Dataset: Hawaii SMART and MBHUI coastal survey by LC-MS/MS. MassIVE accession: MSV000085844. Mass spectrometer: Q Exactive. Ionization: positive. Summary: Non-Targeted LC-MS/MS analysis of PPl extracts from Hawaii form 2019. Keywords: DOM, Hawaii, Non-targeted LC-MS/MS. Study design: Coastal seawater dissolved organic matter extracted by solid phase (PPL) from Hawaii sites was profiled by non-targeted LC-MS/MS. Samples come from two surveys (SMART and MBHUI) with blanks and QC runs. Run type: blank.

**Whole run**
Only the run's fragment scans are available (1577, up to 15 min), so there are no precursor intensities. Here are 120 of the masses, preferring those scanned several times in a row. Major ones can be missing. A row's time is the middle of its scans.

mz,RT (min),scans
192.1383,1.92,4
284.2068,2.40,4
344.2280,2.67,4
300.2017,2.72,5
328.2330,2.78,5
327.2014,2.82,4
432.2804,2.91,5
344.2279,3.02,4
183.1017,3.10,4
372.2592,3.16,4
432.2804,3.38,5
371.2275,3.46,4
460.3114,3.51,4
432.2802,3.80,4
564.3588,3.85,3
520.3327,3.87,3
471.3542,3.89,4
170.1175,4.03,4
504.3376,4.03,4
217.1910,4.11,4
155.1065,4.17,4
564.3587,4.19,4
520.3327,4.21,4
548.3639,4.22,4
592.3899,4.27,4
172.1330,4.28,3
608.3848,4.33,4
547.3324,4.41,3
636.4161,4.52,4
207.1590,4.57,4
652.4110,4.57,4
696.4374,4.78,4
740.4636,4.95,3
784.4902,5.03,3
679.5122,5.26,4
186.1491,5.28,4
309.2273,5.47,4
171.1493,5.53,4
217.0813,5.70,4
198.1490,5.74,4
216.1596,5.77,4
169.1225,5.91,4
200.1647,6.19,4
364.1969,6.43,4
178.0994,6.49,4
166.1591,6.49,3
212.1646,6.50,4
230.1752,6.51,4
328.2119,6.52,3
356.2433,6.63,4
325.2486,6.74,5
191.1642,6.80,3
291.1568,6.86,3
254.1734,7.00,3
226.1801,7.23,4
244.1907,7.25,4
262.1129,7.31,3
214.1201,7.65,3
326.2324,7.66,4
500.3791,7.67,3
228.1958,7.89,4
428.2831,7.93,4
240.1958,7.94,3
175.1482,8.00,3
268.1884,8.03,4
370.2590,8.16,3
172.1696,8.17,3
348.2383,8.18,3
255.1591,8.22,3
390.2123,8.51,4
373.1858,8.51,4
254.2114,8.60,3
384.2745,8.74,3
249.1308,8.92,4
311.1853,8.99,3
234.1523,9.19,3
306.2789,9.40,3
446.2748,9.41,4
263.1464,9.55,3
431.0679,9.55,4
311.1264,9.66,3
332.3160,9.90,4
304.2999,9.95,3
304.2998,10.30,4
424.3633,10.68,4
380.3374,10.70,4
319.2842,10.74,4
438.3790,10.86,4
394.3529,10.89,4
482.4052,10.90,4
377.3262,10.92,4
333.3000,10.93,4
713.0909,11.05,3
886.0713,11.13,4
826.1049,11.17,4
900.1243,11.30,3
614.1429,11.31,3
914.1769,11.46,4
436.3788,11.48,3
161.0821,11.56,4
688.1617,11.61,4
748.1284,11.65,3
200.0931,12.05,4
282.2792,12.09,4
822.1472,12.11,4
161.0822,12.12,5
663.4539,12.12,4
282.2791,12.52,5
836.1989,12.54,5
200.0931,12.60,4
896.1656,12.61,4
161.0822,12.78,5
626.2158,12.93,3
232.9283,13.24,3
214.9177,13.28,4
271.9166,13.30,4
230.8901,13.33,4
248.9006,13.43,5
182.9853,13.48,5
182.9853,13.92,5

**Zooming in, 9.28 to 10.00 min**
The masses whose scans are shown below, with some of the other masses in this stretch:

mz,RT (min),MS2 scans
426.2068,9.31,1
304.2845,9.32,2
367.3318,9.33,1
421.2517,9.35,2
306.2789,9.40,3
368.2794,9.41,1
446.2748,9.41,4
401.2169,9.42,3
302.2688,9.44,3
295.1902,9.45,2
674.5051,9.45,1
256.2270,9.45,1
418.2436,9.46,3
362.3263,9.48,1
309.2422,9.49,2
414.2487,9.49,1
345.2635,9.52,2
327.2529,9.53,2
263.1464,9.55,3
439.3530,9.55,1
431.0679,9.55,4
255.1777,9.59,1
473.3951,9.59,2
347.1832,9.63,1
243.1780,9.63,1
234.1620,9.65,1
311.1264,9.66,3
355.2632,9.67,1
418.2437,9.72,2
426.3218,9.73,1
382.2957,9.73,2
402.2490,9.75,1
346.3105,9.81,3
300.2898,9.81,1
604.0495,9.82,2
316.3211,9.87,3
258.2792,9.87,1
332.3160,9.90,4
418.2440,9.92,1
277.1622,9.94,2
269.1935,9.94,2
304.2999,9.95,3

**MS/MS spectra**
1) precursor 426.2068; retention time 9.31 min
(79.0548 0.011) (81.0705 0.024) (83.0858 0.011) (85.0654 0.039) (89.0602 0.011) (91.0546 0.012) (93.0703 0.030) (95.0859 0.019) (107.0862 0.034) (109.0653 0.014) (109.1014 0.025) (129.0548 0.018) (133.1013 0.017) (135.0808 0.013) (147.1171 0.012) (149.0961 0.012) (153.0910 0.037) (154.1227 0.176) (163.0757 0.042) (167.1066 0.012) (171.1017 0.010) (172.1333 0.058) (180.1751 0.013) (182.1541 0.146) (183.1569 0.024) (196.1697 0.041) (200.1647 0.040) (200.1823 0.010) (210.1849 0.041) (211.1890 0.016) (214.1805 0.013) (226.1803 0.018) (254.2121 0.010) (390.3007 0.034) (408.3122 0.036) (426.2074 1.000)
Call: Candidate ion formulas, none certain: C28H28NO3+, score 0.60. Top candidate: [M+H]+ of C28H27NO3. Assuming C28H28NO3+: fragment formulas: 172.1333 C9H18NO2+, 171.1017 C9H15O3+, 167.1066 C10H15O2+, 163.0757 C10H11O2+, 154.1227 C9H16NO+, 153.0910 C9H13O2+, 149.0961 C10H13O+, 147.1171 C11H15+, 135.0808 C9H11O+, 133.1013 C10H13+, 129.0548 C6H9O3+, 109.1014 C8H13+, 109.0653 C7H9O+, 107.0862 C8H11+, 95.0859 C7H11+, 93.0703 C7H9+, 91.0546 C7H7+, 85.0654 C5H9O+, 83.0858 C6H11+, 81.0705 C6H9+, 79.0548 C6H7+. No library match.

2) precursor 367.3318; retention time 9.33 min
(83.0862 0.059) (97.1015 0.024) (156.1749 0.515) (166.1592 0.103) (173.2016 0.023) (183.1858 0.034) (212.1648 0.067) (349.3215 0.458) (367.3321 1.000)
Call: The ion is C22H43N2O2+.
Peak formulas, by exact mass: 83.0862 C6H11+ | 97.1015 C7H13+ | 156.1749 C10H22N+ | 166.1592 C11H20N+ | 173.2016 C10H25N2+ | 183.1858 C11H23N2+ | 212.1648 C12H22NO2+ | 349.3215 C22H41N2O+ loss of H2O | 367.3321 C22H43N2O2+ (precursor)

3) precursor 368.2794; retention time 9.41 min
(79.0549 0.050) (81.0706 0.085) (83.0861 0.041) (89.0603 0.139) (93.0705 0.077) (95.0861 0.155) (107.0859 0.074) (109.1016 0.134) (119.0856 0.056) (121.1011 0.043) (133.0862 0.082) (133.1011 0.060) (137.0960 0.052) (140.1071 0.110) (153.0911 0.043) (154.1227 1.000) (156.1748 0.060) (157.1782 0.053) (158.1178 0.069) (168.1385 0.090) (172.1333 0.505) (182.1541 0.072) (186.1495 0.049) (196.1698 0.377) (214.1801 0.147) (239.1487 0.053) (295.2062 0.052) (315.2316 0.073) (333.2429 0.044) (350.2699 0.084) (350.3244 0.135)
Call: The ion is C21H38NO4+.
Peak formulas, by exact mass: 79.0549 C6H7+ | 81.0706 C6H9+ | 83.0861 C6H11+ | 93.0705 C7H9+ | 95.0861 C7H11+ | 107.0859 C8H11+ | 109.1016 C8H13+ | 119.0856 C9H11+ | 121.1011 C9H13+ | 133.1011 C10H13+ | 137.0960 C9H13O+ | 140.1071 C8H14NO+ | 153.0911 C9H13O2+ | 154.1227 C9H16NO+ | 156.1748 C10H22N+ | 158.1178 C8H16NO2+ | 168.1385 C10H18NO+ | 172.1333 C9H18NO2+ | 182.1541 C11H20NO+ | 186.1495 C10H20NO2+ | 196.1698 C12H22NO+ | 214.1801 C12H24NO2+ | 333.2429 C21H33O3+ loss of H2O + NH3 | 350.2699 C21H36NO3+ loss of H2O

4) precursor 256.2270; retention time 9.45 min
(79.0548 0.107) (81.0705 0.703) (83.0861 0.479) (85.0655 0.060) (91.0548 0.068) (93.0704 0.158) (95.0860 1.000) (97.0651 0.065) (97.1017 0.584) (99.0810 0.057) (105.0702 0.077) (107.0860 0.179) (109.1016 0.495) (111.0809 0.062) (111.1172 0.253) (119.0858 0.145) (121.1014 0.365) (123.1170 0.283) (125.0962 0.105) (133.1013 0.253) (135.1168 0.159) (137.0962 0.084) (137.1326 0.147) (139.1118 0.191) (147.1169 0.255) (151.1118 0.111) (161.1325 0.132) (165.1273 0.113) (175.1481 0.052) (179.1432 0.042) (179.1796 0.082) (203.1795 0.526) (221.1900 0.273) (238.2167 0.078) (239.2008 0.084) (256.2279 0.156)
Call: The ion is C15H30NO2+.
Peak formulas, by exact mass: 79.0548 C6H7+ | 81.0705 C6H9+ | 83.0861 C6H11+ | 85.0655 C5H9O+ | 91.0548 C7H7+ | 93.0704 C7H9+ | 95.0860 C7H11+ | 97.0651 C6H9O+ | 97.1017 C7H13+ | 99.0810 C6H11O+ | 105.0702 C8H9+ | 107.0860 C8H11+ | 109.1016 C8H13+ | 111.0809 C7H11O+ | 111.1172 C8H15+ | 119.0858 C9H11+ | 121.1014 C9H13+ | 123.1170 C9H15+ | 125.0962 C8H13O+ | 133.1013 C10H13+ | 135.1168 C10H15+ | 137.0962 C9H13O+ | 137.1326 C10H17+ | 139.1118 C9H15O+ | 161.1325 C12H17+ | 175.1481 C13H19+ | 179.1432 C12H19O+ | 179.1796 C13H23+ loss of C2H7NO2 | 203.1795 C15H23+ loss of 2 H2O + NH3 | 221.1900 C15H25O+ loss of H2O + NH3 | 238.2167 C15H28NO+ loss of H2O | 239.2008 C15H27O2+ loss of NH3 | 256.2279 C15H30NO2+ (precursor)

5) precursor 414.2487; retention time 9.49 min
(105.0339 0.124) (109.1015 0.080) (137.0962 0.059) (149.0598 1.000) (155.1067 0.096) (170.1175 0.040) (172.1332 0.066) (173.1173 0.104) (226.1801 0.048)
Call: Likely formula C21H32O7 ([M+NH4]+, ion C21H36NO7+).
Peak formulas, by exact mass: 105.0339 C7H5O+ | 109.1015 C8H13+ | 137.0962 C9H13O+ | 149.0598 C9H9O2+ | 155.1067 C9H15O2+ | 170.1175 C9H16NO2+ | 172.1332 C9H18NO2+ | 173.1173 C9H17O3+ | 226.1801 C13H24NO2+

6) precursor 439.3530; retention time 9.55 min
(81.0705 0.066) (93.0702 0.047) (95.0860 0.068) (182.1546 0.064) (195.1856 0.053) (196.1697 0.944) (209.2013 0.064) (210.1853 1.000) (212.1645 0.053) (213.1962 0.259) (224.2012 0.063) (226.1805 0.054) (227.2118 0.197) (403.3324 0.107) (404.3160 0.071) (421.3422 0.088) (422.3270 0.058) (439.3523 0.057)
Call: The ion is C25H47N2O4+.
Peak formulas, by exact mass: 81.0705 C6H9+ | 93.0702 C7H9+ | 95.0860 C7H11+ | 182.1546 C11H20NO+ | 195.1856 C12H23N2+ | 196.1697 C12H22NO+ | 209.2013 C13H25N2+ | 210.1853 C13H24NO+ | 212.1645 C12H22NO2+ | 213.1962 C12H25N2O+ | 224.2012 C14H26NO+ | 226.1805 C13H24NO2+ | 227.2118 C13H27N2O+ | 403.3324 C25H43N2O2+ loss of 2 H2O | 404.3160 C25H42NO3+ loss of H2O + NH3 | 422.3270 C25H44NO4+ loss of NH3 | 439.3523 C25H47N2O4+ (precursor)

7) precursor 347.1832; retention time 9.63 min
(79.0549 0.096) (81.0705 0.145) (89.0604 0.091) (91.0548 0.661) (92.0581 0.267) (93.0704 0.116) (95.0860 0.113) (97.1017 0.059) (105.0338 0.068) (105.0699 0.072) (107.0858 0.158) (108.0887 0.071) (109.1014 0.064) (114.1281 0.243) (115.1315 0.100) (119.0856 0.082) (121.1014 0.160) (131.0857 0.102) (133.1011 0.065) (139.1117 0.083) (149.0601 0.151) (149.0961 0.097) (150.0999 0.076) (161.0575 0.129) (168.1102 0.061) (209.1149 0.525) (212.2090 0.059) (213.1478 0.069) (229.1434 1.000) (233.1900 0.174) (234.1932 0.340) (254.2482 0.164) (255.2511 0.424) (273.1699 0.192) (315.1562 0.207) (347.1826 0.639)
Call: By mass alone: 149.0961 C10H13O+, 131.0857 C10H11+, 121.1014 C9H13+, 119.0856 C9H11+, 114.1281 C7H16N+, 109.1014 C8H13+, 107.0858 C8H11+, 105.0699 C8H9+, 97.1017 C7H13+, 95.0860 C7H11+, 93.0704 C7H9+, 91.0548 C7H7+, 89.0604 C4H9O2+, 81.0705 C6H9+, 79.0549 C6H7+. No formula scored well. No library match.

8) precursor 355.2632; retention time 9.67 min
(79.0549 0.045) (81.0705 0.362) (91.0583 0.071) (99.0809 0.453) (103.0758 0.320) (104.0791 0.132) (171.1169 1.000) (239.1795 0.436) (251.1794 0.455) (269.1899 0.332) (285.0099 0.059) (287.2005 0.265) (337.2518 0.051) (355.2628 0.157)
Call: The ion is C24H35O2+.
Peak formulas, by exact mass: 79.0549 C6H7+ | 81.0705 C6H9+ | 99.0809 C6H11O+ | 103.0758 C5H11O2+ | 171.1169 C13H15+ | 239.1795 C18H23+ | 251.1794 C19H23+ | 355.2628 C24H35O2+ (precursor)

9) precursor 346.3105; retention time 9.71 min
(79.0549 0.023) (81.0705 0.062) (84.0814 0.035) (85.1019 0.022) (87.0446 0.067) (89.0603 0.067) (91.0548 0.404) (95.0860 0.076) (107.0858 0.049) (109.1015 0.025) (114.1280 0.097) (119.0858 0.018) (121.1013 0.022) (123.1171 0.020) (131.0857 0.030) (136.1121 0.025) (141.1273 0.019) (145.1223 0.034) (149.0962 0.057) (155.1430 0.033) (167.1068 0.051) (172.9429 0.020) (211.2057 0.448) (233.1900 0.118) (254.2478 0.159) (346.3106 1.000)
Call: The ion is C23H40NO+. Class: Benzene and substituted derivatives.
Ranked candidates for C23H40NO [M]+: CCCCCCCCCC(=O)CCCC[N+](C)(C)Cc1ccccc1 (in silico) 0.12 | none of these 0.88
Peak formulas, by exact mass: 79.0549 C6H7+ | 81.0705 C6H9+ | 84.0814 C5H10N+ | 85.1019 C6H13+ | 91.0548 C7H7+ | 95.0860 C7H11+ | 107.0858 C8H11+ | 109.1015 C8H13+ | 114.1280 C7H16N+ | 119.0858 C9H11+ | 121.1013 C9H13+ | 123.1171 C9H15+ | 131.0857 C10H11+ | 136.1121 C9H14N+ | 141.1273 C9H17O+ | 149.0962 C10H13O+ | 155.1430 C10H19O+ | 211.2057 C14H27O+ | 233.1900 C16H25O+ | 254.2478 C16H32NO+ loss of C7H8 | 346.3106 C23H40NO+ (precursor)

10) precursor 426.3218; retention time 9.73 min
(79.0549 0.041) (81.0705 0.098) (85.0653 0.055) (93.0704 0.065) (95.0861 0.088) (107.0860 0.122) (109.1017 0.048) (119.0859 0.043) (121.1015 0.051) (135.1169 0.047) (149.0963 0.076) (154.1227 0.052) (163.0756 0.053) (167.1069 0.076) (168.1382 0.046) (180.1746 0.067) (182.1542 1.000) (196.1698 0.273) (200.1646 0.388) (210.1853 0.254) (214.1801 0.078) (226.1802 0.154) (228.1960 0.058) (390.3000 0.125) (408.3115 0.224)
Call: Likely formula C24H43NO5 ([M+H]+, ion C24H44NO5+).
Peak formulas, by exact mass: 79.0549 C6H7+ | 81.0705 C6H9+ | 85.0653 C5H9O+ | 93.0704 C7H9+ | 95.0861 C7H11+ | 107.0860 C8H11+ | 109.1017 C8H13+ | 119.0859 C9H11+ | 121.1015 C9H13+ | 135.1169 C10H15+ | 149.0963 C10H13O+ | 154.1227 C9H16NO+ | 163.0756 C10H11O2+ | 167.1069 C10H15O2+ | 168.1382 C10H18NO+ | 180.1746 C12H22N+ | 182.1542 C11H20NO+ | 196.1698 C12H22NO+ | 200.1646 C11H22NO2+ | 210.1853 C13H24NO+ | 214.1801 C12H24NO2+ | 226.1802 C13H24NO2+ | 228.1960 C13H26NO2+ | 408.3115 C24H42NO4+ loss of H2O

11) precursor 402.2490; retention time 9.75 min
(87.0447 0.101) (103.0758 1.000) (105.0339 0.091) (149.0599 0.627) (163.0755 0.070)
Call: Ion formula probably C20H36NO7+. This ion alone may not settle the call.
Peak formulas, by exact mass: 87.0447 C4H7O2+ | 103.0758 C5H11O2+ | 105.0339 C7H5O+ | 149.0599 C9H9O2+ | 163.0755 C10H11O2+

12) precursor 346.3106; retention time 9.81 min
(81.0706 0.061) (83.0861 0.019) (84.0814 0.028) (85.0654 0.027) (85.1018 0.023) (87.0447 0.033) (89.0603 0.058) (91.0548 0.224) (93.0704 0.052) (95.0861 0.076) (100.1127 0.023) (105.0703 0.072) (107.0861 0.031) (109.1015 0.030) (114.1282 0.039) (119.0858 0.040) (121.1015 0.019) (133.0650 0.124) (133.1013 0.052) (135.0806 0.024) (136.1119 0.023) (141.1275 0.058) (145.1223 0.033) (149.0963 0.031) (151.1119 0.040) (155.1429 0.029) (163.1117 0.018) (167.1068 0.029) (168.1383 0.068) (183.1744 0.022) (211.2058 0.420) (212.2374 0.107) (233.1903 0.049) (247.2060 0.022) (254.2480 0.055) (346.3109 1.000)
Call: Likely formula C23H39NO ([M+H]+, ion C23H40NO+).
Peak formulas, by exact mass: 81.0706 C6H9+ | 83.0861 C6H11+ | 84.0814 C5H10N+ | 85.0654 C5H9O+ | 85.1018 C6H13+ | 91.0548 C7H7+ | 93.0704 C7H9+ | 95.0861 C7H11+ | 100.1127 C6H14N+ | 105.0703 C8H9+ | 107.0861 C8H11+ | 109.1015 C8H13+ | 114.1282 C7H16N+ | 119.0858 C9H11+ | 121.1015 C9H13+ | 133.0650 C9H9O+ | 133.1013 C10H13+ | 135.0806 C9H11O+ | 136.1119 C9H14N+ | 141.1275 C9H17O+ | 149.0963 C10H13O+ | 151.1119 C10H15O+ | 155.1429 C10H19O+ | 163.1117 C11H15O+ | 168.1383 C10H18NO+ | 183.1744 C12H23O+ | 211.2058 C14H27O+ | 212.2374 C14H30N+ | 233.1903 C16H25O+ | 247.2060 C17H27O+ loss of C6H13N | 254.2480 C16H32NO+ loss of C7H8 | 346.3109 C23H40NO+ (precursor)

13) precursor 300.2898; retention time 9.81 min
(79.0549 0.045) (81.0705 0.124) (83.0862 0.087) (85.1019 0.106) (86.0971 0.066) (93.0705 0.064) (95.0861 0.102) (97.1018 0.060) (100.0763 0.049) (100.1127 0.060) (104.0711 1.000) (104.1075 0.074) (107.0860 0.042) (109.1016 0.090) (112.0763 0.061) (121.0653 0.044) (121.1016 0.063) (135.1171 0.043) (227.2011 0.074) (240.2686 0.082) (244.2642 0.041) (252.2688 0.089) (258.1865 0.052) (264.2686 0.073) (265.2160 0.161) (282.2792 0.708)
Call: Likely formula C18H37NO2 ([M+H]+, ion C18H38NO2+).
Peak formulas, by exact mass: 79.0549 C6H7+ | 81.0705 C6H9+ | 83.0862 C6H11+ | 85.1019 C6H13+ | 86.0971 C5H12N+ | 93.0705 C7H9+ | 95.0861 C7H11+ | 97.1018 C7H13+ | 100.0763 C5H10NO+ | 100.1127 C6H14N+ | 104.0711 C4H10NO2+ | 104.1075 C5H14NO+ | 107.0860 C8H11+ | 109.1016 C8H13+ | 112.0763 C6H10NO+ | 121.1016 C9H13+ | 135.1171 C10H15+ | 227.2011 C14H27O2+ loss of C4H11N | 240.2686 C16H34N+ loss of C2H4O2 | 244.2642 C15H34NO+ loss of C3H4O | 252.2688 C17H34N+ loss of CH4O2 | 264.2686 C18H34N+ loss of 2 H2O | 282.2792 C18H36NO+ loss of H2O

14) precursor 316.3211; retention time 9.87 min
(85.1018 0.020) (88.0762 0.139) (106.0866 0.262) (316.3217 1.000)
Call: The ion is C19H42NO2+.
Peak formulas, by exact mass: 85.1018 C6H13+ | 316.3217 C19H42NO2+ (precursor)

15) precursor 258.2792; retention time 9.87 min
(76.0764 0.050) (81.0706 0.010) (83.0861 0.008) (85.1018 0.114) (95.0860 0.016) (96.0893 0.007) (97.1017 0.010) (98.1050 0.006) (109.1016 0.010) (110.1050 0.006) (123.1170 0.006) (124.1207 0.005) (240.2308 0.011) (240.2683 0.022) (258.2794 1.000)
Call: Likely formula C16H35NO ([M+H]+, ion C16H36NO+).
Ranked candidates for C16H35NO [M+H]+: CCCCCCCCCCCC(C)NCCCO (in silico) 0.12 | CCCCCCCCCCCC(C)NCC(C)O (in silico) 0.06 | none of these 0.82
Peak formulas, by exact mass: 76.0764 C3H10NO+ | 81.0706 C6H9+ | 83.0861 C6H11+ | 85.1018 C6H13+ | 95.0860 C7H11+ | 97.1017 C7H13+ | 109.1016 C8H13+ | 123.1170 C9H15+ | 258.2794 C16H36NO+ (precursor)

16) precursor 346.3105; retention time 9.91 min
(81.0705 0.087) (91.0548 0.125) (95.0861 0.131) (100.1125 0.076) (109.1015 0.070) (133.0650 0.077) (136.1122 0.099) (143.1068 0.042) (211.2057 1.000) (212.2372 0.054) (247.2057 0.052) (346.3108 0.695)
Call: Likely formula C23H40NO ([M]+, ion C23H40NO+).
Ranked candidates for C23H40NO [M]+: CCCCCCCCCCC(=O)CCC[N+](C)(C)Cc1ccccc1 (in silico) 0.17 | none of these 0.83
Peak formulas, by exact mass: 81.0705 C6H9+ | 91.0548 C7H7+ | 95.0861 C7H11+ | 100.1125 C6H14N+ | 109.1015 C8H13+ | 133.0650 C9H9O+ | 136.1122 C9H14N+ | 211.2057 C14H27O+ | 212.2372 C14H30N+ | 247.2057 C17H27O+ loss of C6H13N | 346.3108 C23H40NO+ (precursor)

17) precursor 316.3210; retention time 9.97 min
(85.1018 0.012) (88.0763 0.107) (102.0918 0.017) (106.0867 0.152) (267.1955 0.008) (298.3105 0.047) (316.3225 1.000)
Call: The ion is C19H42NO2+.
Peak formulas, by exact mass: 85.1018 C6H13+ | 316.3225 C19H42NO2+ (precursor)

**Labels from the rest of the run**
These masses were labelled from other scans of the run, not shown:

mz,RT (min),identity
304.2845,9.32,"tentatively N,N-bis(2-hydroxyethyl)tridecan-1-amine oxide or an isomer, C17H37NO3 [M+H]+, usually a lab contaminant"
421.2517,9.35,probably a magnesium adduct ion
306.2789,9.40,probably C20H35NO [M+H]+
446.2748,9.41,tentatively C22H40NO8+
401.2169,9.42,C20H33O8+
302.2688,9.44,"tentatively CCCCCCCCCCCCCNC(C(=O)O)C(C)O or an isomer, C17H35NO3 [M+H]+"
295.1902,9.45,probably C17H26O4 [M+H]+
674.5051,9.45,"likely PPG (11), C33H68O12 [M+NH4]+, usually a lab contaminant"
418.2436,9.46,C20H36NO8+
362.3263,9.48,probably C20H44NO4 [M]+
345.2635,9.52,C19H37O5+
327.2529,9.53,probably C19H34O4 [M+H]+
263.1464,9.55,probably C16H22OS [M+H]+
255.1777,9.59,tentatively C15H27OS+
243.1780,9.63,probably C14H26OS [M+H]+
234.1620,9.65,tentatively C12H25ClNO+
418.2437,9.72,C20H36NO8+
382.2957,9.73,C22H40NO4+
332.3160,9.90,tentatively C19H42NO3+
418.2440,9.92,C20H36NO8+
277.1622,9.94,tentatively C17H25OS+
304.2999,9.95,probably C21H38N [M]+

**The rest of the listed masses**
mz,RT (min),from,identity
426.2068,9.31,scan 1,unknown
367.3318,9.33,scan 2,C22H43N2O2+
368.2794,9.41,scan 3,C21H38NO4+
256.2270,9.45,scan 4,C15H30NO2+
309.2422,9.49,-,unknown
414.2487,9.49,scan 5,probably C21H32O7 [M+NH4]+
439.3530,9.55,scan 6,C25H47N2O4+
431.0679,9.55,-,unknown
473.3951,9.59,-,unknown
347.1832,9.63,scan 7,unknown
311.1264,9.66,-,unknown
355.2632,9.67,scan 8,C24H35O2+
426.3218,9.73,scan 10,probably C24H43NO5 [M+H]+
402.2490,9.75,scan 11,tentatively C20H36NO7+
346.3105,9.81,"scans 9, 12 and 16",probably C23H39NO [M+H]+
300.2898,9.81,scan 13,probably C18H37NO2 [M+H]+
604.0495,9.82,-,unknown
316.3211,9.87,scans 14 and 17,C19H42NO2+
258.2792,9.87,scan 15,probably C16H35NO [M+H]+
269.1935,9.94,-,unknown